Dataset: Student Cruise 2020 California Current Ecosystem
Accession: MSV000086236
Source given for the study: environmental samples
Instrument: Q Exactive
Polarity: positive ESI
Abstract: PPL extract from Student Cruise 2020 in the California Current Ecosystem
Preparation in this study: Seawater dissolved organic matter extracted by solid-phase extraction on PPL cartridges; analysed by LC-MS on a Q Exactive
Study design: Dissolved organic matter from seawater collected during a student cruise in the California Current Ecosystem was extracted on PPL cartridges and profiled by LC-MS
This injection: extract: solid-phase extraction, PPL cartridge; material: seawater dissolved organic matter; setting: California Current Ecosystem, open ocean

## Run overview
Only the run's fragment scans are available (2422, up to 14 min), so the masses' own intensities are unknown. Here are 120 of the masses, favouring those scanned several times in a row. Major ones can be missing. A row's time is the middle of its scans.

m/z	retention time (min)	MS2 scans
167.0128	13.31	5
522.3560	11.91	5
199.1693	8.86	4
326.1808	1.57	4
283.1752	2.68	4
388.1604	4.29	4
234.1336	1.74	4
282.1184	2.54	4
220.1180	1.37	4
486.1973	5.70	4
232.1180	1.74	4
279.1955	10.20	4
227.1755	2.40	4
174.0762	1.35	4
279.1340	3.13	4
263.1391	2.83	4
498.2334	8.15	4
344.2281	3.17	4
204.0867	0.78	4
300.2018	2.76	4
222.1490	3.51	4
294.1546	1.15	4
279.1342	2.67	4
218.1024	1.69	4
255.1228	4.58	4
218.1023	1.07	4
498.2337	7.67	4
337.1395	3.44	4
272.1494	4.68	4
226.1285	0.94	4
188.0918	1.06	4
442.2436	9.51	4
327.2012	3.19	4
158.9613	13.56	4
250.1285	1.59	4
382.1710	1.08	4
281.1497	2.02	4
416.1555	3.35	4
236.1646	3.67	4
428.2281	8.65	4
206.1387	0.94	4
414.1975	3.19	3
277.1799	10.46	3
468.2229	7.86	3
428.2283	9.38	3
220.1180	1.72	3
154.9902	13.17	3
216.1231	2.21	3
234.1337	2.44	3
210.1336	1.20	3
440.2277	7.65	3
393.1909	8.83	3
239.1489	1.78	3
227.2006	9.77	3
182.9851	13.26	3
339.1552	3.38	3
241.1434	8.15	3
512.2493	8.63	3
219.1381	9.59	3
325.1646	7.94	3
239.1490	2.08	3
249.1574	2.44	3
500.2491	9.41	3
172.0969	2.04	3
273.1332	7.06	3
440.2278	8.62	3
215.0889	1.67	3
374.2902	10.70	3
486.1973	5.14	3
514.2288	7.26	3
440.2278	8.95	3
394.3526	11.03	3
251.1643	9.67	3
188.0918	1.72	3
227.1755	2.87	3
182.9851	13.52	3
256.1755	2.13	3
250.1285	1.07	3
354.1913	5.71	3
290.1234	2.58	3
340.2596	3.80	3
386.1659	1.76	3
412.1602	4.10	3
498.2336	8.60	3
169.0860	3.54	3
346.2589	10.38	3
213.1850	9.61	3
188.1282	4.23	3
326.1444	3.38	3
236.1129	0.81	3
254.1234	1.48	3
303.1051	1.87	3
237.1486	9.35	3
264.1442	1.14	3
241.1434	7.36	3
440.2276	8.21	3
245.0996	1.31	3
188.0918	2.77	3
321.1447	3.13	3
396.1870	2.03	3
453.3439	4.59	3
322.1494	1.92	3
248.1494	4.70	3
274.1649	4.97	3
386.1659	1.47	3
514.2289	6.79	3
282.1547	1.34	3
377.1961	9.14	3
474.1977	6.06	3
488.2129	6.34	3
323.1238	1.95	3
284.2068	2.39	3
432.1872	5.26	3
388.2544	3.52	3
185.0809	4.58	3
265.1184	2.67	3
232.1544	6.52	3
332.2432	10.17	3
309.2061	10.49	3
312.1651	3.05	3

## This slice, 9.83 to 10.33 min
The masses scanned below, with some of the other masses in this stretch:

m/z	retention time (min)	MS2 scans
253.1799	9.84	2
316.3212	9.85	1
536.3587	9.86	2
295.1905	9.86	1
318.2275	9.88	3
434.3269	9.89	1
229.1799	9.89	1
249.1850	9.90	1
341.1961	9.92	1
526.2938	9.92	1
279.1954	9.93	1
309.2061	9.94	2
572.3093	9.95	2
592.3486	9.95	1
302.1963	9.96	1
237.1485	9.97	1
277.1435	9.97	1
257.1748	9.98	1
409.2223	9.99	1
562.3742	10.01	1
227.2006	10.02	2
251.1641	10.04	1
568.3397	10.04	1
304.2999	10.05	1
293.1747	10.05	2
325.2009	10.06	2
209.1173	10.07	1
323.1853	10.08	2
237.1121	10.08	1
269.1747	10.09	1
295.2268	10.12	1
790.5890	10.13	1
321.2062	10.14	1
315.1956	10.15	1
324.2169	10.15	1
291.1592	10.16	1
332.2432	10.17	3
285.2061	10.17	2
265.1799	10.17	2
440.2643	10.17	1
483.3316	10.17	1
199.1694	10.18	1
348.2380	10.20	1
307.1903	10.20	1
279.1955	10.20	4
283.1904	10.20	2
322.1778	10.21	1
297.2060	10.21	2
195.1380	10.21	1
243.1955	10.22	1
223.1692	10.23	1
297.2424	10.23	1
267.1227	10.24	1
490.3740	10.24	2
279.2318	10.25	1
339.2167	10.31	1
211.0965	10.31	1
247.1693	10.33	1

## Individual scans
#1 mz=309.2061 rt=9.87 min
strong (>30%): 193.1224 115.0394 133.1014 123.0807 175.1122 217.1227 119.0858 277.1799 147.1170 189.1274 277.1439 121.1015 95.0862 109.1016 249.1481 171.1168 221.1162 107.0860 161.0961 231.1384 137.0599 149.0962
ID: Ion formula C18H29O4+; adduct and structure open.
Peaks: m/z 95.0862 C7H11+ | m/z 107.0860 C8H11+ | m/z 109.1016 C8H13+ | m/z 115.0394 C5H7O3+ | m/z 119.0858 C9H11+ | m/z 121.1015 C9H13+ | m/z 123.0807 C8H11O+ | m/z 133.1014 C10H13+ | m/z 137.0599 C8H9O2+ | m/z 147.1170 C11H15+ | m/z 149.0962 C10H13O+ | m/z 161.0961 C11H13O+ | m/z 175.1122 C12H15O+ | m/z 189.1274 C13H17O+ | m/z 193.1224 C12H17O2+ | m/z 231.1384 C15H19O2+ | m/z 277.1799 C17H25O3+

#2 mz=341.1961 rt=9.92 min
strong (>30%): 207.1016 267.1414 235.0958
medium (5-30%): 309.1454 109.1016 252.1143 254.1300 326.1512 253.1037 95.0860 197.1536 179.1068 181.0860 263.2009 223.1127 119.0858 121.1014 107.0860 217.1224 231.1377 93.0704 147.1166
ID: Likely formula C18H28O6 ([M+H]+, ion C18H29O6+).
Peaks: m/z 93.0704 C7H9+ | m/z 95.0860 C7H11+ | m/z 107.0860 C8H11+ | m/z 109.1016 C8H13+ | m/z 119.0858 C9H11+ | m/z 121.1014 C9H13+ | m/z 147.1166 C11H15+ | m/z 179.1068 C11H15O2+ | m/z 181.0860 C10H13O3+ | m/z 197.1536 C12H21O2+ | m/z 207.1016 C12H15O3+ | m/z 223.1127 C16H15O+ | m/z 231.1377 C15H19O2+ | m/z 254.1300 C17H18O2+• | m/z 263.2009 C17H27O2+

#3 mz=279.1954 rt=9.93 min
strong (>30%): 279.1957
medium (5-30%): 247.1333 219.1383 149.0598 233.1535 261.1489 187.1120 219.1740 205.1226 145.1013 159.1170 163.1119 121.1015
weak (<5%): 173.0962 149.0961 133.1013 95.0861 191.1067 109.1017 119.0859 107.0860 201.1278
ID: Ion formula C17H27O3+; adduct and structure open.
Peaks: m/z 95.0861 C7H11+ | m/z 107.0860 C8H11+ | m/z 109.1017 C8H13+ | m/z 119.0859 C9H11+ | m/z 121.1015 C9H13+ | m/z 133.1013 C10H13+ | m/z 145.1013 C11H13+ | m/z 149.0598 C9H9O2+ | m/z 149.0961 C10H13O+ | m/z 159.1170 C12H15+ | m/z 163.1119 C11H15O+ | m/z 191.1067 C12H15O2+ | m/z 201.1278 C14H17O+ | m/z 205.1226 C13H17O2+ | m/z 219.1383 C14H19O2+ | m/z 219.1740 C15H23O+ | m/z 233.1535 C15H21O2+ | m/z 279.1957 C17H27O3+ (precursor)

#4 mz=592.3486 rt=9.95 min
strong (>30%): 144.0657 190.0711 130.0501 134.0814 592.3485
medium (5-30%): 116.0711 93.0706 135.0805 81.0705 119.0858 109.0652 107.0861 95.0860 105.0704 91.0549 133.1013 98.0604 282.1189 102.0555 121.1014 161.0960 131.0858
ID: Best ion formula, uncertain: C32H50NO9+. This scan alone may not settle the call.
Peaks: m/z 81.0705 C6H9+ | m/z 91.0549 C7H7+ | m/z 93.0706 C7H9+ | m/z 95.0860 C7H11+ | m/z 98.0604 C5H8NO+ | m/z 102.0555 C4H8NO2+ | m/z 105.0704 C8H9+ | m/z 107.0861 C8H11+ | m/z 109.0652 C7H9O+ | m/z 116.0711 C5H10NO2+ | m/z 119.0858 C9H11+ | m/z 121.1014 C9H13+ | m/z 130.0501 C5H8NO3+ | m/z 131.0858 C10H11+ | m/z 133.1013 C10H13+ | m/z 134.0814 C5H12NO3+ | m/z 135.0805 C9H11O+ | m/z 144.0657 C6H10NO3+ | m/z 161.0960 C11H13O+ | m/z 190.0711 C7H12NO5+ | m/z 282.1189 C10H20NO8+ | m/z 592.3485 C32H50NO9+ (precursor)

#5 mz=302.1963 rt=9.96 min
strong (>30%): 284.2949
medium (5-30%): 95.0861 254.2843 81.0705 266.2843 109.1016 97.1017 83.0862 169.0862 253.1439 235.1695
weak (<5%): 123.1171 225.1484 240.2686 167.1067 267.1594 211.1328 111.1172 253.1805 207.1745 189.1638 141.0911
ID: Likely formula C15H24O5 ([M+NH4]+, ion C15H28NO5+). Some main peaks are unassigned, so the spectrum may be mixed.

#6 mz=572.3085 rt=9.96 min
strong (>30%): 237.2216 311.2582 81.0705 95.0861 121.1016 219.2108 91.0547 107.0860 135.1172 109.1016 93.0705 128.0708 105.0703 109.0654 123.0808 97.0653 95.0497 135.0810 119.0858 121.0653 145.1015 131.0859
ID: Best ion formula, uncertain: C25H50NO11S+.
Peaks: m/z 81.0705 C6H9+ | m/z 91.0547 C7H7+ | m/z 93.0705 C7H9+ | m/z 95.0497 C6H7O+ | m/z 95.0861 C7H11+ | m/z 97.0653 C6H9O+ | m/z 105.0703 C8H9+ | m/z 107.0860 C8H11+ | m/z 109.0654 C7H9O+ | m/z 109.1016 C8H13+ | m/z 119.0858 C9H11+ | m/z 121.0653 C8H9O+ | m/z 121.1016 C9H13+ | m/z 123.0808 C8H11O+ | m/z 131.0859 C10H11+ | m/z 135.0810 C9H11O+ | m/z 135.1172 C10H15+ | m/z 145.1015 C11H13+ | m/z 219.2108 C16H27+ | m/z 237.2216 C16H29O+ | m/z 311.2582 C19H35O3+

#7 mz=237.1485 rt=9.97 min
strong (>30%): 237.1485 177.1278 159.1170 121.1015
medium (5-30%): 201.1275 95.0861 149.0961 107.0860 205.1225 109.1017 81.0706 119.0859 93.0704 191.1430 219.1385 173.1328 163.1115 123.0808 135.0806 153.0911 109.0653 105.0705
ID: Ion formula C14H21O3+; adduct and structure open.
Peaks: m/z 81.0706 C6H9+ | m/z 93.0704 C7H9+ | m/z 95.0861 C7H11+ | m/z 105.0705 C8H9+ | m/z 107.0860 C8H11+ | m/z 109.0653 C7H9O+ | m/z 109.1017 C8H13+ | m/z 119.0859 C9H11+ | m/z 121.1015 C9H13+ | m/z 123.0808 C8H11O+ | m/z 135.0806 C9H11O+ | m/z 149.0961 C10H13O+ | m/z 153.0911 C9H13O2+ | m/z 159.1170 C12H15+ | m/z 163.1115 C11H15O+ | m/z 173.1328 C13H17+ | m/z 177.1278 C12H17O+ | m/z 191.1430 C13H19O+ | m/z 201.1275 C14H17O+ | m/z 205.1225 C13H17O2+ | m/z 219.1385 C14H19O2+ | m/z 237.1485 C14H21O3+ (precursor)

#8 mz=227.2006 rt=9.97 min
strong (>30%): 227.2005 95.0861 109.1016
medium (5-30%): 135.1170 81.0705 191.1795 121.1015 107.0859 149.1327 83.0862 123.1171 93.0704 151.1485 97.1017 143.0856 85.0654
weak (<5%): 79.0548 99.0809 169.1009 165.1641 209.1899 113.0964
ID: Ion formula C14H27O2+; adduct and structure open.
Peaks: m/z 79.0548 C6H7+ | m/z 81.0705 C6H9+ | m/z 83.0862 C6H11+ | m/z 85.0654 C5H9O+ | m/z 93.0704 C7H9+ | m/z 95.0861 C7H11+ | m/z 97.1017 C7H13+ | m/z 99.0809 C6H11O+ | m/z 107.0859 C8H11+ | m/z 109.1016 C8H13+ | m/z 113.0964 C7H13O+ | m/z 121.1015 C9H13+ | m/z 123.1171 C9H15+ | m/z 149.1327 C11H17+ | m/z 151.1485 C11H19+ | m/z 165.1641 C12H21+ | m/z 191.1795 C14H23+ | m/z 209.1899 C14H25O+ | m/z 227.2005 C14H27O2+ (precursor)

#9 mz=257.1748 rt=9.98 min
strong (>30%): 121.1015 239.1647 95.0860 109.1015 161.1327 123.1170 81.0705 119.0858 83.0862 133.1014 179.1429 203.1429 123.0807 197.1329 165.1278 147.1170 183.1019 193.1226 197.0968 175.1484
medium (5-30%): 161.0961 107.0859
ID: Ion formula C14H25O4+; adduct and structure open.
Peaks: m/z 81.0705 C6H9+ | m/z 83.0862 C6H11+ | m/z 95.0860 C7H11+ | m/z 107.0859 C8H11+ | m/z 109.1015 C8H13+ | m/z 119.0858 C9H11+ | m/z 121.1015 C9H13+ | m/z 123.0807 C8H11O+ | m/z 123.1170 C9H15+ | m/z 133.1014 C10H13+ | m/z 147.1170 C11H15+ | m/z 161.0961 C11H13O+ | m/z 161.1327 C12H17+ | m/z 165.1278 C11H17O+ | m/z 175.1484 C13H19+ | m/z 179.1429 C12H19O+ | m/z 183.1019 C10H15O3+ | m/z 193.1226 C12H17O2+ | m/z 203.1429 C14H19O+ | m/z 239.1647 C14H23O3+

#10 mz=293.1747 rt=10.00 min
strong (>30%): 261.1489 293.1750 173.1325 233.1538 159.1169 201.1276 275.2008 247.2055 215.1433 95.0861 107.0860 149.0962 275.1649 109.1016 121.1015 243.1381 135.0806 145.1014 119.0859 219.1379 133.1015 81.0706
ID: Ion formula C17H25O4+; adduct and structure open.
Peaks: m/z 81.0706 C6H9+ | m/z 95.0861 C7H11+ | m/z 107.0860 C8H11+ | m/z 109.1016 C8H13+ | m/z 119.0859 C9H11+ | m/z 121.1015 C9H13+ | m/z 133.1015 C10H13+ | m/z 135.0806 C9H11O+ | m/z 145.1014 C11H13+ | m/z 149.0962 C10H13O+ | m/z 159.1169 C12H15+ | m/z 173.1325 C13H17+ | m/z 201.1276 C14H17O+ | m/z 215.1433 C15H19O+ | m/z 219.1379 C14H19O2+ | m/z 233.1538 C15H21O2+ | m/z 243.1381 C16H19O2+ | m/z 261.1489 C16H21O3+ | m/z 275.1649 C17H23O3+ | m/z 293.1750 C17H25O4+ (precursor)

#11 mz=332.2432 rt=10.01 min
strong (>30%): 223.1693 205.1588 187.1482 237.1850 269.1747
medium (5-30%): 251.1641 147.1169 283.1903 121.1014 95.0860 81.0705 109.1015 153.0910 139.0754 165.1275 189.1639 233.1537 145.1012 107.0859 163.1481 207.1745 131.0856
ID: Ion formula C17H34NO5+; adduct and structure open.
Peaks: m/z 81.0705 C6H9+ | m/z 95.0860 C7H11+ | m/z 107.0859 C8H11+ | m/z 109.1015 C8H13+ | m/z 121.1014 C9H13+ | m/z 131.0856 C10H11+ | m/z 139.0754 C8H11O2+ | m/z 145.1012 C11H13+ | m/z 147.1169 C11H15+ | m/z 153.0910 C9H13O2+ | m/z 163.1481 C12H19+ | m/z 165.1275 C11H17O+ | m/z 187.1482 C14H19+ | m/z 189.1639 C14H21+ | m/z 205.1588 C14H21O+ | m/z 207.1745 C14H23O+ | m/z 223.1693 C14H23O2+ | m/z 233.1537 C15H21O2+ | m/z 237.1850 C15H25O2+ | m/z 251.1641 C15H23O3+ | m/z 269.1747 C15H25O4+ | m/z 283.1903 C16H27O4+

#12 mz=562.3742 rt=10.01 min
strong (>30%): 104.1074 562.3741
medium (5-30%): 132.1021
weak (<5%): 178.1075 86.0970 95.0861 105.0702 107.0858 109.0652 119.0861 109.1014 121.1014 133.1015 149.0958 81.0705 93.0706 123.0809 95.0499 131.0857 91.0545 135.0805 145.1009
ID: Tentatively LDGCC 22:6, CCC=CCC=CCC=CCC=CCC=CCC=CCCC(=O)OCC(O)COC(OCC[N+](C)(C)C)C(=O)[O-] or a related isomer (C32H51NO7, [M+H]+).
Peaks: m/z 86.0970 C5H12N+ | m/z 104.1074 C5H14NO+ | m/z 132.1021 C6H14NO2+ | m/z 178.1075 C7H16NO4+ | m/z 562.3741 C32H52NO7+ (precursor)

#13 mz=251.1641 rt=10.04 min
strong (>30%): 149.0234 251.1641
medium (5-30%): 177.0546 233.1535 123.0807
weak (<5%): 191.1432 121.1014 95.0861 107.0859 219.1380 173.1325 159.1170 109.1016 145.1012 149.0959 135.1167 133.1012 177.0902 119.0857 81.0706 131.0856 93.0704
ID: Likely formula C15H22O3 ([M+H]+, ion C15H23O3+). Some main peaks are unassigned, so the spectrum may be mixed.

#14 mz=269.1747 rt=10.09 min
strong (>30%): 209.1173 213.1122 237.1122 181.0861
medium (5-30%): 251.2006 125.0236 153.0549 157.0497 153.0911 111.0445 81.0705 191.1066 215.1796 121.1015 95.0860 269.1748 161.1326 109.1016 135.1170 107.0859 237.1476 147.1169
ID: Likely formula C15H24O4 ([M+H]+, ion C15H25O4+).
Peaks: m/z 81.0705 C6H9+ | m/z 95.0860 C7H11+ | m/z 107.0859 C8H11+ | m/z 109.1016 C8H13+ | m/z 111.0445 C6H7O2+ | m/z 121.1015 C9H13+ | m/z 125.0236 C6H5O3+ | m/z 135.1170 C10H15+ | m/z 147.1169 C11H15+ | m/z 153.0549 C8H9O3+ | m/z 153.0911 C9H13O2+ | m/z 157.0497 C7H9O4+ | m/z 161.1326 C12H17+ | m/z 181.0861 C10H13O3+ | m/z 191.1066 C12H15O2+ | m/z 209.1173 C12H17O3+ | m/z 213.1122 C11H17O4+ | m/z 269.1748 C15H25O4+ (precursor)

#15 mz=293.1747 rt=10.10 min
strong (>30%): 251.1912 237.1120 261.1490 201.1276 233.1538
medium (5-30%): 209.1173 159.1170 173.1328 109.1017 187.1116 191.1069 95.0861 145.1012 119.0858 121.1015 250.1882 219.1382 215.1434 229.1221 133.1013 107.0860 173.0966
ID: Likely formula C17H24O4 ([M+H]+, ion C17H25O4+).
Peaks: m/z 95.0861 C7H11+ | m/z 107.0860 C8H11+ | m/z 109.1017 C8H13+ | m/z 119.0858 C9H11+ | m/z 121.1015 C9H13+ | m/z 133.1013 C10H13+ | m/z 145.1012 C11H13+ | m/z 159.1170 C12H15+ | m/z 173.0966 C12H13O+ | m/z 173.1328 C13H17+ | m/z 187.1116 C13H15O+ | m/z 191.1069 C12H15O2+ | m/z 201.1276 C14H17O+ | m/z 209.1173 C12H17O3+ | m/z 215.1434 C15H19O+ | m/z 219.1382 C14H19O2+ | m/z 229.1221 C15H17O2+ | m/z 233.1538 C15H21O2+ | m/z 237.1120 C13H17O4+ | m/z 261.1490 C16H21O3+

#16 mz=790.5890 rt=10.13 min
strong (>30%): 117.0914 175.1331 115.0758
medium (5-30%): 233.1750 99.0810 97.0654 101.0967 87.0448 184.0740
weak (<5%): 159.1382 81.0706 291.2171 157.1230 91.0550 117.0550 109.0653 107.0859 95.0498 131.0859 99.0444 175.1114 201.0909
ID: [M+NH4]+ of C39H80O14, probably CC(O)COC(C)COC(C)COC(C)COC(C)COC(C)COC(C)COC(C)COC(C)COC(C)COC(C)COC(C)COC(C)CO. Likely class: Organooxygen compounds.
Peaks: m/z 81.0706 C6H9+ | m/z 87.0448 C4H7O2+ | m/z 97.0654 C6H9O+ | m/z 99.0810 C6H11O+ | m/z 101.0967 C6H13O+ | m/z 115.0758 C6H11O2+ | m/z 117.0914 C6H13O2+ | m/z 159.1382 C9H19O2+ | m/z 175.1331 C9H19O3+ | m/z 233.1750 C12H25O4+
Candidates for C39H80O14 [M+NH4]+, with the chance of each: CC(O)COC(C)COC(C)COC(C)COC(C)COC(C)COC(C)COC(C)COC(C)COC(C)COC(C)COC(C)COC(C)CO: 0.74 | something else: 0.26

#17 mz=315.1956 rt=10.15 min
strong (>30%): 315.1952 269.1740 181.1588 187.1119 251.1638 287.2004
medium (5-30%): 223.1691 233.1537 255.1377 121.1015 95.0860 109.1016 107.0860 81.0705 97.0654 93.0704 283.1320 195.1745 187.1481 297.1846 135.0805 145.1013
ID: Ion formula C20H27O3+; adduct and structure open.
Peaks: m/z 81.0705 C6H9+ | m/z 93.0704 C7H9+ | m/z 95.0860 C7H11+ | m/z 97.0654 C6H9O+ | m/z 107.0860 C8H11+ | m/z 109.1016 C8H13+ | m/z 121.1015 C9H13+ | m/z 135.0805 C9H11O+ | m/z 145.1013 C11H13+ | m/z 181.1588 C12H21O+ | m/z 187.1119 C13H15O+ | m/z 187.1481 C14H19+ | m/z 195.1745 C13H23O+ | m/z 223.1691 C14H23O2+ | m/z 233.1537 C15H21O2+ | m/z 255.1377 C17H19O2+ | m/z 287.2004 C19H27O2+ | m/z 315.1952 C20H27O3+ (precursor)

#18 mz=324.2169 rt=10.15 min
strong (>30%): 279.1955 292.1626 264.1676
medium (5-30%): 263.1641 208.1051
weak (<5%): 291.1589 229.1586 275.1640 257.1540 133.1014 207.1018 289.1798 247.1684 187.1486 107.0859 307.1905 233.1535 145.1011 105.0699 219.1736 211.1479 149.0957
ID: Ion formula C18H30NO4+; adduct and structure open. Some main peaks are unassigned, so the spectrum may be mixed.

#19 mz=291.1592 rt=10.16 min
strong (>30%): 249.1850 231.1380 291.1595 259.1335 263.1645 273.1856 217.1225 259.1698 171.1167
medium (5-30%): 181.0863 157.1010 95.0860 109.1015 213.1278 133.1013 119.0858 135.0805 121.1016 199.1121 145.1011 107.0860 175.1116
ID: Ion formula C17H23O4+; adduct and structure open.
Peaks: m/z 95.0860 C7H11+ | m/z 107.0860 C8H11+ | m/z 109.1015 C8H13+ | m/z 119.0858 C9H11+ | m/z 121.1016 C9H13+ | m/z 133.1013 C10H13+ | m/z 135.0805 C9H11O+ | m/z 145.1011 C11H13+ | m/z 157.1010 C12H13+ | m/z 171.1167 C13H15+ | m/z 175.1116 C12H15O+ | m/z 181.0863 C10H13O3+ | m/z 199.1121 C14H15O+ | m/z 213.1278 C15H17O+ | m/z 217.1225 C14H17O2+ | m/z 231.1380 C15H19O2+ | m/z 259.1335 C16H19O3+ | m/z 263.1645 C16H23O3+ | m/z 291.1595 C17H23O4+ (precursor)

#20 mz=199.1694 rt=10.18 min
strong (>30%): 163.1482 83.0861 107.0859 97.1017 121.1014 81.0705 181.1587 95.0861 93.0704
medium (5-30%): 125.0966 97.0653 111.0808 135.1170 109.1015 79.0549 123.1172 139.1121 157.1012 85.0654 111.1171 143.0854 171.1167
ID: Tentatively 5-Dodecanolide, CCCCCCCC1CCCC(=O)O1 (C12H22O2, [M+H]+). Likely class: Lactones.
Peaks: m/z 79.0549 C6H7+ | m/z 81.0705 C6H9+ | m/z 83.0861 C6H11+ | m/z 85.0654 C5H9O+ | m/z 93.0704 C7H9+ | m/z 95.0861 C7H11+ | m/z 97.0653 C6H9O+ | m/z 97.1017 C7H13+ | m/z 107.0859 C8H11+ | m/z 109.1015 C8H13+ | m/z 111.0808 C7H11O+ | m/z 111.1171 C8H15+ | m/z 121.1014 C9H13+ | m/z 123.1172 C9H15+ | m/z 125.0966 C8H13O+ | m/z 135.1170 C10H15+ | m/z 139.1121 C9H15O+ | m/z 163.1482 C12H19+ | m/z 181.1587 C12H21O+
Candidates for C12H22O2 [M+H]+, with the chance of each: 5-Dodecanolide, CCCCCCCC1CCCC(=O)O1: 0.69 | gamma-Dodecalactone, CCCCCCCCC1CCC(=O)O1: 0.05 | 7-Hexyloxepan-2-one, CCCCCCC1CCCCC(=O)O1: 0.05 | something else: 0.21

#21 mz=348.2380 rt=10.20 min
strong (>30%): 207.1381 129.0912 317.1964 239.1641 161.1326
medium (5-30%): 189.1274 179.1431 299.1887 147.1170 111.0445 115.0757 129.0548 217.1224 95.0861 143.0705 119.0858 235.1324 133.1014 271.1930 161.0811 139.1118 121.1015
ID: Likely formula C17H30O6 ([M+NH4]+, ion C17H34NO6+).
Peaks: m/z 95.0861 C7H11+ | m/z 111.0445 C6H7O2+ | m/z 115.0757 C6H11O2+ | m/z 119.0858 C9H11+ | m/z 121.1015 C9H13+ | m/z 129.0548 C6H9O3+ | m/z 129.0912 C7H13O2+ | m/z 133.1014 C10H13+ | m/z 139.1118 C9H15O+ | m/z 143.0705 C7H11O3+ | m/z 147.1170 C11H15+ | m/z 161.0811 C7H13O4+ | m/z 161.1326 C12H17+ | m/z 179.1431 C12H19O+ | m/z 189.1274 C13H17O+ | m/z 217.1224 C14H17O2+ | m/z 239.1641 C14H23O3+ | m/z 317.1964 C16H29O6+

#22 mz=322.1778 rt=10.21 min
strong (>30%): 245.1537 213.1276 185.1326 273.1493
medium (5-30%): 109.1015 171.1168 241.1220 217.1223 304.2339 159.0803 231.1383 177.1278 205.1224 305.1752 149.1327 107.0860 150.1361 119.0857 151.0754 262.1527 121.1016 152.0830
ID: Fragments with one fitting formula: 171.1168 C13H15+, 149.1327 C11H17+, 121.1016 C9H13+, 119.0857 C9H11+, 109.1015 C8H13+, 107.0860 C8H11+.

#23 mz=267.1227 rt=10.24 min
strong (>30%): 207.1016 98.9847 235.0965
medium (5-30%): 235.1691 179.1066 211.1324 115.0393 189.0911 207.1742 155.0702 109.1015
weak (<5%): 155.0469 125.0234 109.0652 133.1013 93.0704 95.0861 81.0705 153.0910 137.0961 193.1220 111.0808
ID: Likely formula C14H18O5 ([M+H]+, ion C14H19O5+).
Peaks: m/z 81.0705 C6H9+ | m/z 93.0704 C7H9+ | m/z 95.0861 C7H11+ | m/z 109.0652 C7H9O+ | m/z 109.1015 C8H13+ | m/z 115.0393 C5H7O3+ | m/z 125.0234 C6H5O3+ | m/z 133.1013 C10H13+ | m/z 153.0910 C9H13O2+ | m/z 155.0702 C8H11O3+ | m/z 179.1066 C11H15O2+ | m/z 189.0911 C12H13O2+ | m/z 207.1016 C12H15O3+ | m/z 235.0965 C13H15O4+

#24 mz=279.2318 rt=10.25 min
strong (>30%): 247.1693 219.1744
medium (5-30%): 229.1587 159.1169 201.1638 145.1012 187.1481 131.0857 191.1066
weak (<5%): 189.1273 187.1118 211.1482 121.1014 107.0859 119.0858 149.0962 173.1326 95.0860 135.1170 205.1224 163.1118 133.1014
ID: Ion formula C18H31O2+; adduct and structure open. This scan alone may not settle the call. Some main peaks are unassigned, so the spectrum may be mixed.

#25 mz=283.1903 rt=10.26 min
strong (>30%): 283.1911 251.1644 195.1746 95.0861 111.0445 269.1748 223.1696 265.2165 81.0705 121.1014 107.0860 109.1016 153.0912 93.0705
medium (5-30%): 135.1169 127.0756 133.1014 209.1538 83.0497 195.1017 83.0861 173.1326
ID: Likely formula C16H26O4 ([M+H]+, ion C16H27O4+).
Peaks: m/z 81.0705 C6H9+ | m/z 83.0497 C5H7O+ | m/z 83.0861 C6H11+ | m/z 93.0705 C7H9+ | m/z 95.0861 C7H11+ | m/z 107.0860 C8H11+ | m/z 109.1016 C8H13+ | m/z 111.0445 C6H7O2+ | m/z 121.1014 C9H13+ | m/z 127.0756 C7H11O2+ | m/z 133.1014 C10H13+ | m/z 135.1169 C10H15+ | m/z 153.0912 C9H13O2+ | m/z 173.1326 C13H17+ | m/z 195.1017 C11H15O3+ | m/z 195.1746 C13H23O+ | m/z 209.1538 C13H21O2+ | m/z 223.1696 C14H23O2+ | m/z 251.1644 C15H23O3+ | m/z 269.1748 C15H25O4+ | m/z 283.1911 C16H27O4+ (precursor)

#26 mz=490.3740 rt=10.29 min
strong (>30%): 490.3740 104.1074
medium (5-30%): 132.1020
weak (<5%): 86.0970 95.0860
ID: Likely LDGCC 16:0, CCCCCCCCCCCCCCCC(=O)OCC(O)COC(OCC[N+](C)(C)C)C(=O)[O-] or a close isomer (C26H51NO7, [M+H]+).
Peaks: m/z 104.1074 C5H14NO+ | m/z 132.1020 C6H14NO2+ | m/z 490.3740 C26H52NO7+ (precursor)

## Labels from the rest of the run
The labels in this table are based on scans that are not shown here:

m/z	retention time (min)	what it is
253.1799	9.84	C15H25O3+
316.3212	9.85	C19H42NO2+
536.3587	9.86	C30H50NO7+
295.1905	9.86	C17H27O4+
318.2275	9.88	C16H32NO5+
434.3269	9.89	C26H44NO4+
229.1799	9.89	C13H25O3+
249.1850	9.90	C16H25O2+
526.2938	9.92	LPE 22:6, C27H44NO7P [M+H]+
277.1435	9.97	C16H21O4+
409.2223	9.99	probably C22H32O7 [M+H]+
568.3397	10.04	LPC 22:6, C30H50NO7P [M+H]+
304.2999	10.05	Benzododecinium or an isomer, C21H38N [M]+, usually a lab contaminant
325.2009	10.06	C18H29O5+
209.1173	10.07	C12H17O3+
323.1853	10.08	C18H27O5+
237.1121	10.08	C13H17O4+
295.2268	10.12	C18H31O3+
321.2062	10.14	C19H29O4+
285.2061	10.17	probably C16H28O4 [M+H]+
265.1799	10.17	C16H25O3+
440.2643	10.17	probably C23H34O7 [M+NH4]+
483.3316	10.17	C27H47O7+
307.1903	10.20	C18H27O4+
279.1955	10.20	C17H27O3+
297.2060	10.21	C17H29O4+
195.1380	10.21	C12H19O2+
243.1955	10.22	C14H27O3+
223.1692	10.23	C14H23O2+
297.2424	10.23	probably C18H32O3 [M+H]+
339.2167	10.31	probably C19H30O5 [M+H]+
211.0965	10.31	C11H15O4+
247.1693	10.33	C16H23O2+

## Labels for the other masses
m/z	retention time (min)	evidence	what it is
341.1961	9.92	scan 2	probably C18H28O6 [M+H]+
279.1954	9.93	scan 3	C17H27O3+
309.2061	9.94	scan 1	C18H29O4+
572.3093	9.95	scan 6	tentatively C25H50NO11S+
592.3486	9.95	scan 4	tentatively C32H50NO9+
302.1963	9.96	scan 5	probably C15H24O5 [M+NH4]+ (the spectrum may be mixed)
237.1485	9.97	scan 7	C14H21O3+
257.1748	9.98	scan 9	C14H25O4+
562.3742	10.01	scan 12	tentatively LDGCC 22:6 or an isomer, C32H51NO7 [M+H]+
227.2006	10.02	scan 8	C14H27O2+
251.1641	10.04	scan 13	probably C15H22O3 [M+H]+ (the spectrum may be mixed)
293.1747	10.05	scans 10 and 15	probably C17H24O4 [M+H]+
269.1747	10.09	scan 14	probably C15H24O4 [M+H]+
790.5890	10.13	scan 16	likely CC(O)COC(C)COC(C)COC(C)COC(C)COC(C)COC(C)COC(C)COC(C)COC(C)COC(C)COC(C)COC(C)CO, C39H80O14 [M+NH4]+, usually a lab contaminant
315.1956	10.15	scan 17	C20H27O3+
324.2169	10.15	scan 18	probably C18H30NO4+ (the spectrum may be mixed)
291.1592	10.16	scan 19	C17H23O4+
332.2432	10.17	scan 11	C17H34NO5+
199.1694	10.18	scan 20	tentatively 5-Dodecanolide, C12H22O2 [M+H]+
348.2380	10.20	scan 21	probably C17H30O6 [M+NH4]+
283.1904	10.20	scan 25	probably C16H26O4 [M+H]+
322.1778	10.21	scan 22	no label
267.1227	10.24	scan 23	probably C14H18O5 [M+H]+
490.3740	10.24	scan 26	likely LDGCC 16:0 or an isomer, C26H51NO7 [M+H]+
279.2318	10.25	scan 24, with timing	probably [M+H-H2O]+ of the molecule that gives 297.2424 (C18H32O3)

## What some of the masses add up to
- At 10.23 min, 2 masses probably come from one molecule, C18H32O3: 297.2424 [M+H]+ and 279.2318 [M+H-H2O]+.